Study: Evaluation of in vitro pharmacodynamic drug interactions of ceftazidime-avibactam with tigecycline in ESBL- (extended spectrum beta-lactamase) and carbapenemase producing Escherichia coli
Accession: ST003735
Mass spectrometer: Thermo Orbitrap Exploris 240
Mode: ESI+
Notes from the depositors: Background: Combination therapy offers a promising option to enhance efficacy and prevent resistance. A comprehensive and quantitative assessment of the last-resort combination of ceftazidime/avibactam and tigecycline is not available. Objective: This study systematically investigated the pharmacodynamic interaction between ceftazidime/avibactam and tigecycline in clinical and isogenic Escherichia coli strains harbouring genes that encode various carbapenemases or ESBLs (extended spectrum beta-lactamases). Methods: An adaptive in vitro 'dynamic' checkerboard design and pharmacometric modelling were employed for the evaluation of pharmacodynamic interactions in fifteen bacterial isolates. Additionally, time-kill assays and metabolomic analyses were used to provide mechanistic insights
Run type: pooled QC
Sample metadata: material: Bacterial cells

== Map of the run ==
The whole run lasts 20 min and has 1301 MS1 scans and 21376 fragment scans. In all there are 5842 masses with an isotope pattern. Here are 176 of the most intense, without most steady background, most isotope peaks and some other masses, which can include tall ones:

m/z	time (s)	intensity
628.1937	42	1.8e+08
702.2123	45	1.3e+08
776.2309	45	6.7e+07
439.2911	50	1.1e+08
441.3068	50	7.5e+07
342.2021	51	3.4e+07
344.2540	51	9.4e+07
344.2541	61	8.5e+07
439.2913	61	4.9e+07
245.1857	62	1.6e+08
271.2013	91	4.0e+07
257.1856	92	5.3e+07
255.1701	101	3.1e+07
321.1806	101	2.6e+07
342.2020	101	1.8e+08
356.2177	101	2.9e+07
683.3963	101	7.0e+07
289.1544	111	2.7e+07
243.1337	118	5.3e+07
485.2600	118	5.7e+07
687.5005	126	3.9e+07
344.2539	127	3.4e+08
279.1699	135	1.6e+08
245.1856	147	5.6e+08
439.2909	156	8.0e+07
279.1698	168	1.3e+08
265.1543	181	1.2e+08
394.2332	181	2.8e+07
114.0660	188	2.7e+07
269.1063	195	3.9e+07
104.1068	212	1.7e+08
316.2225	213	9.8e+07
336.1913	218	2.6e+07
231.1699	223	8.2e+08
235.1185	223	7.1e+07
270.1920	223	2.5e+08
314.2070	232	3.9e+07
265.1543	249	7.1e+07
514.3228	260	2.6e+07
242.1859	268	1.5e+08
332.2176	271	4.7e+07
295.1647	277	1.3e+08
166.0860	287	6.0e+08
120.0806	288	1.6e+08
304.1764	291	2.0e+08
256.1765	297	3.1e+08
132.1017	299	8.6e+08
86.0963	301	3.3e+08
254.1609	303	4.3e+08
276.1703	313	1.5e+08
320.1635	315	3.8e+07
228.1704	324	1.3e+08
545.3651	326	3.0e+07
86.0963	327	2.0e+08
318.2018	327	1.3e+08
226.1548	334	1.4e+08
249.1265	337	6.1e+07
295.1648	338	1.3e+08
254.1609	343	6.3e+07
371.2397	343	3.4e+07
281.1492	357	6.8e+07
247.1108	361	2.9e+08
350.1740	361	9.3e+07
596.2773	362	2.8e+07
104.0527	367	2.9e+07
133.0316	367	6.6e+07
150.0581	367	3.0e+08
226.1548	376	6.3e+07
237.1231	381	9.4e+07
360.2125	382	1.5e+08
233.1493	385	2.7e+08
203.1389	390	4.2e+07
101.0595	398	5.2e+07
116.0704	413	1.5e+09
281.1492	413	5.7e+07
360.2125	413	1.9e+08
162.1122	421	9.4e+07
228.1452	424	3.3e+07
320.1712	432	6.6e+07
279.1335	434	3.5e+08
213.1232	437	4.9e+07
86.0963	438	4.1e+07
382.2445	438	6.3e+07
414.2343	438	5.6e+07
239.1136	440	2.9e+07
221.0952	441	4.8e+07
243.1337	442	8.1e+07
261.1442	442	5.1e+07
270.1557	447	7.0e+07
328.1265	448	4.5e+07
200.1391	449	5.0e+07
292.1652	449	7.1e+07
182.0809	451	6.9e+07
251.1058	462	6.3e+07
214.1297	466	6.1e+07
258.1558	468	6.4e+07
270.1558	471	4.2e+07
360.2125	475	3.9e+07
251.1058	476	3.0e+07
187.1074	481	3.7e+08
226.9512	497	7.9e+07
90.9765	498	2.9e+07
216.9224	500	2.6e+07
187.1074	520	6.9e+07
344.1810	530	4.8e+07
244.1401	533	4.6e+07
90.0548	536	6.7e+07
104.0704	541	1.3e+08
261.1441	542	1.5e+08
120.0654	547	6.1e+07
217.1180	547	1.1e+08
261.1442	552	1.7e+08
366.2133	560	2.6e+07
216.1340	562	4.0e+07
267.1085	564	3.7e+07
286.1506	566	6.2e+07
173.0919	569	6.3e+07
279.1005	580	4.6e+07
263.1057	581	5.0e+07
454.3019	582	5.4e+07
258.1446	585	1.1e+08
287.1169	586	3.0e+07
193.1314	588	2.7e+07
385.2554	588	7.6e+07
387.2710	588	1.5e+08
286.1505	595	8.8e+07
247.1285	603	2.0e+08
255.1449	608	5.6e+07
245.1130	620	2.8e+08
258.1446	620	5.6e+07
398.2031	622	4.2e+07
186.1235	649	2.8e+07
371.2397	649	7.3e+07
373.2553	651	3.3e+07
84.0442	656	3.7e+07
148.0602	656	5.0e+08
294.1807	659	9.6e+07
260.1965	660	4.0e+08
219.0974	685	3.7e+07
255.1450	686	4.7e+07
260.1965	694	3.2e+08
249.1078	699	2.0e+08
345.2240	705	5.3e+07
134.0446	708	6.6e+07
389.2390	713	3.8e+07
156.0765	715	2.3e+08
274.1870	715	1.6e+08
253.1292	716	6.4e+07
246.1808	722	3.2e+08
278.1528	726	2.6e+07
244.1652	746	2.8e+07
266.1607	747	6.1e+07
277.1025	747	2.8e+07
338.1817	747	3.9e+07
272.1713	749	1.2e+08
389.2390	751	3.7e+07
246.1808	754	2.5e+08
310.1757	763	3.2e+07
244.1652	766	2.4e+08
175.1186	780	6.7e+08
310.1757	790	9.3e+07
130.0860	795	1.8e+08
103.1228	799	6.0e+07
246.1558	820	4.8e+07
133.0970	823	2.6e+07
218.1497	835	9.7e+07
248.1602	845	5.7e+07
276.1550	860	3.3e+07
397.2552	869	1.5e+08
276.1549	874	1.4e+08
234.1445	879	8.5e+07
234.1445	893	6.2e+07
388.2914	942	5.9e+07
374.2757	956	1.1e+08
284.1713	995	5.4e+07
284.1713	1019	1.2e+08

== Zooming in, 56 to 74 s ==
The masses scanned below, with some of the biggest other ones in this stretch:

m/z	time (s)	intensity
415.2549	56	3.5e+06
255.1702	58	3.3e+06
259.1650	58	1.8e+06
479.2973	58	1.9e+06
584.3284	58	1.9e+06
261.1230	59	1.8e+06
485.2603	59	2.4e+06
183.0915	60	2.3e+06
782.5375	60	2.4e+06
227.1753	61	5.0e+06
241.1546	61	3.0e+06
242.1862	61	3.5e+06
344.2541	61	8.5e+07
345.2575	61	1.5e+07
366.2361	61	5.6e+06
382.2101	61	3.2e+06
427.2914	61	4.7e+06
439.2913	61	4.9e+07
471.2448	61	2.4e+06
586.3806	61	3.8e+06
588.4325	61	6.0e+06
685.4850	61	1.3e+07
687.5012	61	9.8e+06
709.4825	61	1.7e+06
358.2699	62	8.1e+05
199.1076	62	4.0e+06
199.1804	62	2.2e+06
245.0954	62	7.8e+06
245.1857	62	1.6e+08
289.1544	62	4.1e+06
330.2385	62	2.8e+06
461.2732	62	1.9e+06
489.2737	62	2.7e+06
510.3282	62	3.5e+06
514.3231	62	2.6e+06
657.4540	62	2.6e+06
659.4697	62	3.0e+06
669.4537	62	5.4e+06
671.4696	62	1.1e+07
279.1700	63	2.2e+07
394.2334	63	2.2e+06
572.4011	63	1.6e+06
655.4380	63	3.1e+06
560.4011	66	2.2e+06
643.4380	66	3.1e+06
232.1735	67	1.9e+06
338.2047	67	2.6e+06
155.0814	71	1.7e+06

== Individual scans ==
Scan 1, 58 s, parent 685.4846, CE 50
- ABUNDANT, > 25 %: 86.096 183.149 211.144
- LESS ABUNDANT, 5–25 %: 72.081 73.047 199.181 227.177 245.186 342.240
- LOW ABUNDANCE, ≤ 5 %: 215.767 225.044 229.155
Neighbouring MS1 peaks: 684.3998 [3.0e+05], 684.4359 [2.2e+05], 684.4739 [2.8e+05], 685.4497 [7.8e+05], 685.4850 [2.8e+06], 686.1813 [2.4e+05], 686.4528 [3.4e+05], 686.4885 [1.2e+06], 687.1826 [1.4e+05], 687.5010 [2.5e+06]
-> Small ions: 86.096 C5H12N+, 72.081 C4H10N+. Commonly read as 86.096 (leucine or isoleucine immonium), though other structures fit. Formula candidates: C33H69N2O12+, score 0.27.

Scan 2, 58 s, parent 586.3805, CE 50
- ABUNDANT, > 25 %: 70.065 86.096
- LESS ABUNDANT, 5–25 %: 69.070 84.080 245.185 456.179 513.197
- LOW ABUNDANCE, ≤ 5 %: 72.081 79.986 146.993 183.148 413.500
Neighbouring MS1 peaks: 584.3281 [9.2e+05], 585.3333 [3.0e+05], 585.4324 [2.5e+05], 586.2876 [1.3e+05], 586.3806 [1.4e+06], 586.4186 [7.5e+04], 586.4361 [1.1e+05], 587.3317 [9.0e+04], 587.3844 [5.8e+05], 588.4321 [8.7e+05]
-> Best ion formula, uncertain: C28H52N5O8+. The call may need more than this one scan. Estimated probability 0.80.
Annotated peaks:
69.070 C5H9+
70.065 C4H8N+
72.081 C4H10N+
84.080 C5H10N+
86.096 C5H12N+
146.993 C4H3O6+
183.148 C10H19N2O+
245.185 C12H25N2O3+

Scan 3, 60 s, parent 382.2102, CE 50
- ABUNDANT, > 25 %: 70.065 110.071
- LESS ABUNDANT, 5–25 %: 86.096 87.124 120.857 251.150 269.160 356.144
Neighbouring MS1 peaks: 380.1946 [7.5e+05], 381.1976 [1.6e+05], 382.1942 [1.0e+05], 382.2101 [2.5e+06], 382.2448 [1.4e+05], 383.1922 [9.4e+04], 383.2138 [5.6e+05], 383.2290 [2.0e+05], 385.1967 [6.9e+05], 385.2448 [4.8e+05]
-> Tentatively Leu-Ile-Val, CCC(C)C(NC(=O)C(N)CC(C)C)C(=O)NC(C(=O)O)C(C)C or a related isomer (C17H33N3O4, [M+K]+). This ion alone may not settle the call. Estimated probability 0.51.
Annotated peaks:
70.065 C4H8N+
86.096 C5H12N+
110.071 C5H8N3+

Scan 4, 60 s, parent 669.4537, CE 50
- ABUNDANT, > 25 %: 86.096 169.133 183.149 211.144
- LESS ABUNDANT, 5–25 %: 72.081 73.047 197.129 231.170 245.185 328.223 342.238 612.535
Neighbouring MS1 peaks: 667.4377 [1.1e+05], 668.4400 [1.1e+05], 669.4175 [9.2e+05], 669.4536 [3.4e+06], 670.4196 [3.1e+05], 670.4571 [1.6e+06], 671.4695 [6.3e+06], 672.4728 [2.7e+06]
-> Likely formula C33H60N6O8 ([M+H]+, ion C33H61N6O8+). Estimated probability 0.72.
Annotated peaks:
72.081 C4H10N+
86.096 C5H12N+
169.133 C9H17N2O+
183.149 C10H19N2O+
197.129 C10H17N2O2+
211.144 C11H19N2O2+
231.170 C11H23N2O3+
245.185 C12H25N2O3+
328.223 C16H30N3O4+
342.238 C17H32N3O4+

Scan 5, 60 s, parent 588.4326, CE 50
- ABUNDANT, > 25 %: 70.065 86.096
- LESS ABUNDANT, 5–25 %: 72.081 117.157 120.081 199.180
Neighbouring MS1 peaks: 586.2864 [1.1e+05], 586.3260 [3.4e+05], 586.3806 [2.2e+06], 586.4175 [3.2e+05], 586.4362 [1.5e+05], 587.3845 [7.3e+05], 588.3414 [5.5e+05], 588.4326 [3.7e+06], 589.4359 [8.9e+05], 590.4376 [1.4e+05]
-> Small ions: 120.081 C8H10N+, 86.096 C5H12N+, 72.081 C4H10N+, 70.065 C4H8N+. Commonly read as 120.081 (phenylalanine immonium), 86.096 (leucine or isoleucine immonium), 70.065 (proline immonium), though other structures fit.

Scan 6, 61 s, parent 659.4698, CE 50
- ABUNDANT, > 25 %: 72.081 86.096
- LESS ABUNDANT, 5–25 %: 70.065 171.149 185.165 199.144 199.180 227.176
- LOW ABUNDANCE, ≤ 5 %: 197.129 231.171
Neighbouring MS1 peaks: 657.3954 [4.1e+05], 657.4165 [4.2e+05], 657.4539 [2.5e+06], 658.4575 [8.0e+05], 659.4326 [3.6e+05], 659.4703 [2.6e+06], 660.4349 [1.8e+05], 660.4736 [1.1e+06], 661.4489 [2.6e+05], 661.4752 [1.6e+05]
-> Best ion formula, uncertain: C32H63N6O8+. Estimated probability 0.84.
Structure candidates for C16H31N3O4 [2M+H]+, most likely first:
Val-Leu-Val, CC(C)CC(NC(=O)C(N)C(C)C)C(=O)NC(C(=O)O)C(C)C, p=0.18
Val-Val-Ile, CCC(C)C(NC(=O)C(NC(=O)C(N)C(C)C)C(C)C)C(=O)O, p=0.08
Val-Ile-Val, CCC(C)C(NC(=O)C(N)C(C)C)C(=O)NC(C(=O)O)C(C)C, p=0.05
Val-Val-Leu, CC(C)CC(NC(=O)C(NC(=O)C(N)C(C)C)C(C)C)C(=O)O, p=0.04
something else, p=0.65
Annotated peaks:
70.065 C4H8N+
72.081 C4H10N+
86.096 C5H12N+
171.149 C9H19N2O+
185.165 C10H21N2O+
199.144 C10H19N2O2+
199.180 C11H23N2O+
227.176 C12H23N2O2+

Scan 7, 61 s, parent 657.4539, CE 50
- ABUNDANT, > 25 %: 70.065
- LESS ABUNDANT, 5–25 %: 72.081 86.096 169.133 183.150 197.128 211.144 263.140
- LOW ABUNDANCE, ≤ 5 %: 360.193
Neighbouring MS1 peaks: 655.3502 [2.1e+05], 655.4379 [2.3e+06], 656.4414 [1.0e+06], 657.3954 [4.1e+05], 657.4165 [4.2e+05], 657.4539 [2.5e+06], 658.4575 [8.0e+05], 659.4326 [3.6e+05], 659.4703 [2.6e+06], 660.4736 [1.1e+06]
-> Small ions: 169.133 C9H17N2O+, 86.096 C5H12N+, 72.081 C4H10N+, 70.065 C4H8N+. Commonly read as 70.065 (proline immonium), though other structures fit.

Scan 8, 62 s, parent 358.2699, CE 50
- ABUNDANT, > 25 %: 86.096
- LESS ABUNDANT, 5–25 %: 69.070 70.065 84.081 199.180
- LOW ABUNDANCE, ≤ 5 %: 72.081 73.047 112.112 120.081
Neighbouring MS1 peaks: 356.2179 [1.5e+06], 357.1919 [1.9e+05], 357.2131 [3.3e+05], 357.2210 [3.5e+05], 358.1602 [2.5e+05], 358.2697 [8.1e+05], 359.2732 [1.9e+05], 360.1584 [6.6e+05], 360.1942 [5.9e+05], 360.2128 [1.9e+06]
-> Likely formula C18H35N3O4 ([M+H]+, ion C18H36N3O4+). Estimated probability 0.93.
Structure candidates for C18H35N3O4 [M+H]+, most likely first:
Leu-leu-leu, CC(C)CC(N)C(=O)NC(CC(C)C)C(=O)NC(CC(C)C)C(=O)O, p=0.15
Ile-Ile-Ile, CCC(C)C(N)C(=O)NC(C(=O)NC(C(=O)O)C(C)CC)C(C)CC, p=0.04
something else, p=0.81
Annotated peaks:
69.070 C5H9+
70.065 C4H8N+
84.081 C5H10N+
86.096 C5H12N+
120.081 C8H10N+
199.180 C11H23N2O+

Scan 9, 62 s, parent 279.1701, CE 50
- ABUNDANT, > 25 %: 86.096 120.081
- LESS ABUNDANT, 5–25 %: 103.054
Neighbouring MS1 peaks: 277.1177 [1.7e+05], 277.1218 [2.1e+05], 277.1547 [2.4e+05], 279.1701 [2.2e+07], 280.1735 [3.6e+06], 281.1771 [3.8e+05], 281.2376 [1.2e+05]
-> Tentatively H-Phe-Leu-OH, CC(C)CC(NC(=O)C(N)Cc1ccccc1)C(=O)O or a related isomer (C15H22N2O3, [M+H]+). Estimated probability 0.55. Likely class: Carboxylic acids and derivatives.
Annotated peaks:
86.096 C5H12N+
103.054 C8H7+
120.081 C8H10N+

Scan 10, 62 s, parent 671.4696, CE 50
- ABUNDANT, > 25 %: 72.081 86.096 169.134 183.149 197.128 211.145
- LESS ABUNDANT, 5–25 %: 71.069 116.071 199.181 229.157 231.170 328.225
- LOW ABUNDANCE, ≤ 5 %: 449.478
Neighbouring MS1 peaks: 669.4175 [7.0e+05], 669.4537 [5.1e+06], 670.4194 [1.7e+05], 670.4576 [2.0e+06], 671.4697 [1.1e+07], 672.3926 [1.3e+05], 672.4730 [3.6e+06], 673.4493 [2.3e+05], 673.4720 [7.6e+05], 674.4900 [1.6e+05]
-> Small ions: 169.134 C9H17N2O+, 116.071 C5H10NO2+, 86.096 C5H12N+, 72.081 C4H10N+. Commonly read as 86.096 (leucine or isoleucine immonium), though other structures fit. Formula candidates: C33H63N6O8+, score 0.23.

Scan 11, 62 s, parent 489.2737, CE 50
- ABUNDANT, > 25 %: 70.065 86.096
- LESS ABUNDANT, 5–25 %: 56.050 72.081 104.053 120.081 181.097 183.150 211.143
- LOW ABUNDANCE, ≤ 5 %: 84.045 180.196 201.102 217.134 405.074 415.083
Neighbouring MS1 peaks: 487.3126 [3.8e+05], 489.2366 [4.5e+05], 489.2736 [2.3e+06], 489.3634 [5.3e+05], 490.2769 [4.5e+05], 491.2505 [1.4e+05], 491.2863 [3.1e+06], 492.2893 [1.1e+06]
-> Small ions: 86.096 C5H12N+, 72.081 C4H10N+, 70.065 C4H8N+, 56.050 C3H6N+. Commonly read as 86.096 (leucine or isoleucine immonium), 70.065 (proline immonium), though other structures fit.

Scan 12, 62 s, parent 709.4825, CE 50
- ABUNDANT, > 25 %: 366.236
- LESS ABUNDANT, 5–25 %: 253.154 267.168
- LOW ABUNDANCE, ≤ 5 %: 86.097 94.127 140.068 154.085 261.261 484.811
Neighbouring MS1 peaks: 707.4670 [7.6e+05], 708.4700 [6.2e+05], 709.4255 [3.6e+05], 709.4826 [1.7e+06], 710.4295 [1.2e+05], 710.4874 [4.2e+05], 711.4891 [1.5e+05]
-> Appears at about the same time as scan 3, and the two masses fit one molecule, C17H33N3O4, as [M+K]+ there and [2M+Na]+ here. That would make the ion C34H66N6NaO8+.
Annotated peaks:
140.068 C5H11NNaO2+
154.085 C8H12NO2+
253.154 C13H21N2O3+
267.168 C12H24N2NaO3+
366.236 C17H33N3NaO4+

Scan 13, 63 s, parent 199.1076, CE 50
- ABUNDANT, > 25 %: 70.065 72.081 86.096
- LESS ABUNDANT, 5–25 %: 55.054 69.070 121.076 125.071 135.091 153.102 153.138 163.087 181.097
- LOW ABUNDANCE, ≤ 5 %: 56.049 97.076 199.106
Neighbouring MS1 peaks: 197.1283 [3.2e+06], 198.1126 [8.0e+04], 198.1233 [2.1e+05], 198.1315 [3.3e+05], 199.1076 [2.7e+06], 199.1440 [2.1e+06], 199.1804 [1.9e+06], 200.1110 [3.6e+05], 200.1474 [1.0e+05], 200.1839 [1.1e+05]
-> Likely formula C9H14N2O3 ([M+H]+, ion C9H15N2O3+). Estimated probability 0.87. The spectrum may be mixed.
Annotated peaks:
55.054 C4H7+
69.070 C5H9+
70.065 C4H8N+
72.081 C4H10N+
86.096 C5H12N+
97.076 C5H9N2+
121.076 C7H9N2+
125.071 C6H9N2O+
135.091 C8H11N2+
153.102 C8H13N2O+
163.087 C9H11N2O+
181.097 C9H13N2O2+
199.106 C9H15N2O3+ (precursor)

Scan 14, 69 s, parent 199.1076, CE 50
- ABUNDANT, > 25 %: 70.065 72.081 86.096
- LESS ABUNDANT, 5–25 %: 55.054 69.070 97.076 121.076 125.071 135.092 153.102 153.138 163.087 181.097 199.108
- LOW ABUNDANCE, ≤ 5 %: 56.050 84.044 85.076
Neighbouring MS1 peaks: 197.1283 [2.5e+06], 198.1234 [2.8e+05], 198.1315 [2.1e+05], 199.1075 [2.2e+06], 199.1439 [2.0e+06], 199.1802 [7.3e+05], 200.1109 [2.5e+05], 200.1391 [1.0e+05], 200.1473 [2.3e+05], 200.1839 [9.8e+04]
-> Likely formula C9H14N2O3 ([M+H]+, ion C9H15N2O3+). Estimated probability 0.87. The spectrum may be mixed.
Annotated peaks:
55.054 C4H7+
56.050 C3H6N+
69.070 C5H9+
70.065 C4H8N+
72.081 C4H10N+
86.096 C5H12N+
97.076 C5H9N2+
121.076 C7H9N2+
125.071 C6H9N2O+
135.092 C8H11N2+
153.102 C8H13N2O+
163.087 C9H11N2O+
181.097 C9H13N2O2+
199.108 C9H15N2O3+ (precursor)

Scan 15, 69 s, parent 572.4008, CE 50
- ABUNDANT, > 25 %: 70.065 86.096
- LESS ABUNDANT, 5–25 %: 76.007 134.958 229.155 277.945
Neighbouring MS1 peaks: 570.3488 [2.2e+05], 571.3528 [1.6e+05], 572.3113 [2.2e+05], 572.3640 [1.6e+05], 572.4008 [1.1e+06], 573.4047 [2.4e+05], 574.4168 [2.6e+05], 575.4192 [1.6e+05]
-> Best ion formula, uncertain: C28H54N5O7+. The call may need more than this one scan. Estimated probability 0.77.
Annotated peaks:
70.065 C4H8N+
86.096 C5H12N+
229.155 C11H21N2O3+

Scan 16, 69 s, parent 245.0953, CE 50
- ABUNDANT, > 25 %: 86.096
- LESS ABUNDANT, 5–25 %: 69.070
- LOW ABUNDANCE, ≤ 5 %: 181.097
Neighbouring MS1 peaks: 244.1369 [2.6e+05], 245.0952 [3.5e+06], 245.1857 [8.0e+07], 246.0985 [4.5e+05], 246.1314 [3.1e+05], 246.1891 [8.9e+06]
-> Likely formula C10H16N2O3S ([M+H]+, ion C10H17N2O3S+). Estimated probability 0.76. Likely class: Carboxylic acids and derivatives. The spectrum may be mixed.
Structure candidates for C10H16N2O3S [M+H]+, most likely first:
Cyclo(L-Pro-OMet), C[S+]([O-])CCC1NC(=O)C2CCCN2C1=O, p=0.15
something else, p=0.85
Annotated peaks:
69.070 C5H9+
86.096 C5H12N+
181.097 C9H13N2O2+

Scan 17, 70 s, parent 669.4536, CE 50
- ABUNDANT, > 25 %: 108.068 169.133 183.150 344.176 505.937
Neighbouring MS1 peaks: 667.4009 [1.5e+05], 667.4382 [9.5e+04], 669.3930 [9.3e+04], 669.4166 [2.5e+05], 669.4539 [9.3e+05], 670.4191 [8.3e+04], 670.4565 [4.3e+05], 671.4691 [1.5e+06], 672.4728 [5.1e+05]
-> Best ion formula, uncertain: C33H61N6O8+. A better scan would help confirm this. Estimated probability 0.71.
Annotated peaks:
108.068 C6H8N2+•
169.133 C9H17N2O+
183.150 C10H19N2O+
344.176 C22H22N3O+

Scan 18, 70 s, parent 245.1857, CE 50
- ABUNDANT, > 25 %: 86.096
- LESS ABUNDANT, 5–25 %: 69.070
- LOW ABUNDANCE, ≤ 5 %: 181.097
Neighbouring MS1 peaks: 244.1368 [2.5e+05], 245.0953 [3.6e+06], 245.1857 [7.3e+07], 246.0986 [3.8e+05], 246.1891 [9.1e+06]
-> Tentatively H-Leu-Ile-OH, CCC(C)C(NC(=O)C(N)CC(C)C)C(=O)O or a related isomer (C12H24N2O3, [M+H]+). Estimated probability 0.58. Likely class: Carboxylic acids and derivatives.
Annotated peaks:
69.070 C5H9+
86.096 C5H12N+

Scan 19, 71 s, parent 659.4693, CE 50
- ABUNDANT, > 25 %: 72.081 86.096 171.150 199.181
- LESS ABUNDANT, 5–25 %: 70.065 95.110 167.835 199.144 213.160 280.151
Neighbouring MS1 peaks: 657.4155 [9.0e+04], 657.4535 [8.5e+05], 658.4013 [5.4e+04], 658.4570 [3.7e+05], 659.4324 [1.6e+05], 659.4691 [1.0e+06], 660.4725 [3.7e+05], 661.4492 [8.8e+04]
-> Best ion formula, uncertain: C32H63N6O8+. Estimated probability 0.84.
Structure candidates for C16H31N3O4 [2M+H]+, most likely first:
Val-Leu-Val, CC(C)CC(NC(=O)C(N)C(C)C)C(=O)NC(C(=O)O)C(C)C, p=0.18
Val-Val-Ile, CCC(C)C(NC(=O)C(NC(=O)C(N)C(C)C)C(C)C)C(=O)O, p=0.08
Val-Ile-Val, CCC(C)C(NC(=O)C(N)C(C)C)C(=O)NC(C(=O)O)C(C)C, p=0.05
Val-Val-Leu, CC(C)CC(NC(=O)C(NC(=O)C(N)C(C)C)C(C)C)C(=O)O, p=0.04
something else, p=0.65
Annotated peaks:
70.065 C4H8N+
72.081 C4H10N+
86.096 C5H12N+
171.150 C9H19N2O+
199.144 C10H19N2O2+
199.181 C11H23N2O+
213.160 C11H21N2O2+
280.151 C10H22N3O6+

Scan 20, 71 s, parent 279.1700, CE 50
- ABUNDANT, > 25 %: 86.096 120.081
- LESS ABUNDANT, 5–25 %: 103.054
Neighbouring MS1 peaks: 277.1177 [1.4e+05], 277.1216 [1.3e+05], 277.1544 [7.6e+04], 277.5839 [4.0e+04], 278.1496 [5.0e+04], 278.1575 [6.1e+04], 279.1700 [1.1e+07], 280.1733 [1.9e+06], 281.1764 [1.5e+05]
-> Tentatively H-Phe-Leu-OH, CC(C)CC(NC(=O)C(N)Cc1ccccc1)C(=O)O or a related isomer (C15H22N2O3, [M+H]+). Estimated probability 0.55. Likely class: Carboxylic acids and derivatives.
Annotated peaks:
86.096 C5H12N+
103.054 C8H7+
120.081 C8H10N+

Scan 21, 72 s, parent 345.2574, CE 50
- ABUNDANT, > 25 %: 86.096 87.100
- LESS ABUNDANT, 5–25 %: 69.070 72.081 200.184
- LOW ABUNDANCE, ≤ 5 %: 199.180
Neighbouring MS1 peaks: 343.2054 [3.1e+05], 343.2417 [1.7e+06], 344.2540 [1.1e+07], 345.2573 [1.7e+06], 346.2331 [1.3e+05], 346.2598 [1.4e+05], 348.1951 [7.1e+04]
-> Tentatively Leu-Ile-Val, CCC(C)C(NC(=O)C(N)CC(C)C)C(=O)NC(C(=O)O)C(C)C or a related isomer (C17H33N3O4, [M+H]+). The selected precursor is its M+1 isotope peak. Estimated probability 0.51.

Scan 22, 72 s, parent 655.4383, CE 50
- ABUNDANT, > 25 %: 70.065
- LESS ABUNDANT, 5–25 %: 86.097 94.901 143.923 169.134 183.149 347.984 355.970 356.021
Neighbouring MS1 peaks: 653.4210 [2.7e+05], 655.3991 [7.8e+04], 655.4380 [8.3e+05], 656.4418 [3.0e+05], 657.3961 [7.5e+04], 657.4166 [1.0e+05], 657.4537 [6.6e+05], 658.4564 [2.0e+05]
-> Best ion formula, uncertain: C32H59N6O8+. Estimated probability 0.57.
Annotated peaks:
70.065 C4H8N+
86.097 C5H12N+
169.134 C9H17N2O+
183.149 C10H19N2O+

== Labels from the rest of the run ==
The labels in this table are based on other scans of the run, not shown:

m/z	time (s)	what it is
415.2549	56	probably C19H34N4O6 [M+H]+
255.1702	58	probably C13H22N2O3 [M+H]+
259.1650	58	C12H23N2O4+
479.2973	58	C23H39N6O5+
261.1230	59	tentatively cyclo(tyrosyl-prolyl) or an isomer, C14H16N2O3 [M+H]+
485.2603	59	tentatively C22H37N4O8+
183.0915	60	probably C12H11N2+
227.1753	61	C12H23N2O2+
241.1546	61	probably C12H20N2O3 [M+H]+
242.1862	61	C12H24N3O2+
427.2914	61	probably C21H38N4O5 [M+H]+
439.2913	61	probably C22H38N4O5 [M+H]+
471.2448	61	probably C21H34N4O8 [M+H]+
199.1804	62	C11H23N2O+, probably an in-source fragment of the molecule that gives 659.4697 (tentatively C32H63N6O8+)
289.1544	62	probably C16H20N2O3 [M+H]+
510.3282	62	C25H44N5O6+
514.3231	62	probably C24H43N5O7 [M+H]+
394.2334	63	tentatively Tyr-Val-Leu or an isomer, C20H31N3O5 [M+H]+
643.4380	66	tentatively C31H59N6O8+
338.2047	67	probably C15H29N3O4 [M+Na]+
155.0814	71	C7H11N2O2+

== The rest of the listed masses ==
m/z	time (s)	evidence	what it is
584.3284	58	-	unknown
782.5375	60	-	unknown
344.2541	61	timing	probably [M+H]+ of the molecule that gives 382.2101 (tentatively Leu-Ile-Val or an isomer)
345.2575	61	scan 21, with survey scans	probably an isotope peak of 344.2541
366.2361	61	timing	probably [M+Na]+ of the molecule that gives 382.2101 (tentatively Leu-Ile-Val or an isomer)
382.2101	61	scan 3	tentatively Leu-Ile-Val or an isomer, C17H33N3O4 [M+K]+
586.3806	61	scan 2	tentatively C28H52N5O8+
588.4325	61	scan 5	unknown
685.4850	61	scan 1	unknown
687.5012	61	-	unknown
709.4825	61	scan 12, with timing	probably [2M+Na]+ of the molecule that gives 382.2101 (tentatively Leu-Ile-Val or an isomer)
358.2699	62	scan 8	probably C18H35N3O4 [M+H]+
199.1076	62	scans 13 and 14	probably C9H14N2O3 [M+H]+ (the spectrum may be mixed)
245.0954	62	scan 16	probably C10H16N2O3S [M+H]+ (the spectrum may be mixed)
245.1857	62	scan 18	tentatively H-Leu-Ile-OH or an isomer, C12H24N2O3 [M+H]+
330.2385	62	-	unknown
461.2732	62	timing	probably [M+Na]+ of the molecule that gives 439.2913 (C22H38N4O5)
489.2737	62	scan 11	unknown
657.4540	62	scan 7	unknown
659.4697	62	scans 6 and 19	tentatively C32H63N6O8+
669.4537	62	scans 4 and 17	probably C33H60N6O8 [M+H]+
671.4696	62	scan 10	unknown
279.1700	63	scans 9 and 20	tentatively H-Phe-Leu-OH or an isomer, C15H22N2O3 [M+H]+
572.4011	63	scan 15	tentatively C28H54N5O7+
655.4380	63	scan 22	tentatively C32H59N6O8+
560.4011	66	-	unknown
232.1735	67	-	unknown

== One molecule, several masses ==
- At 61 s, 4 masses probably come from one molecule, tentatively Leu-Ile-Val or an isomer (C17H33N3O4): 382.2101 [M+K]+, 344.2541 [M+H]+, 366.2361 [M+Na]+ and 709.4825 [2M+Na]+.
- At 61 s, 2 masses probably come from one molecule, C22H38N4O5: 439.2913 [M+H]+ and 461.2732 [M+Na]+.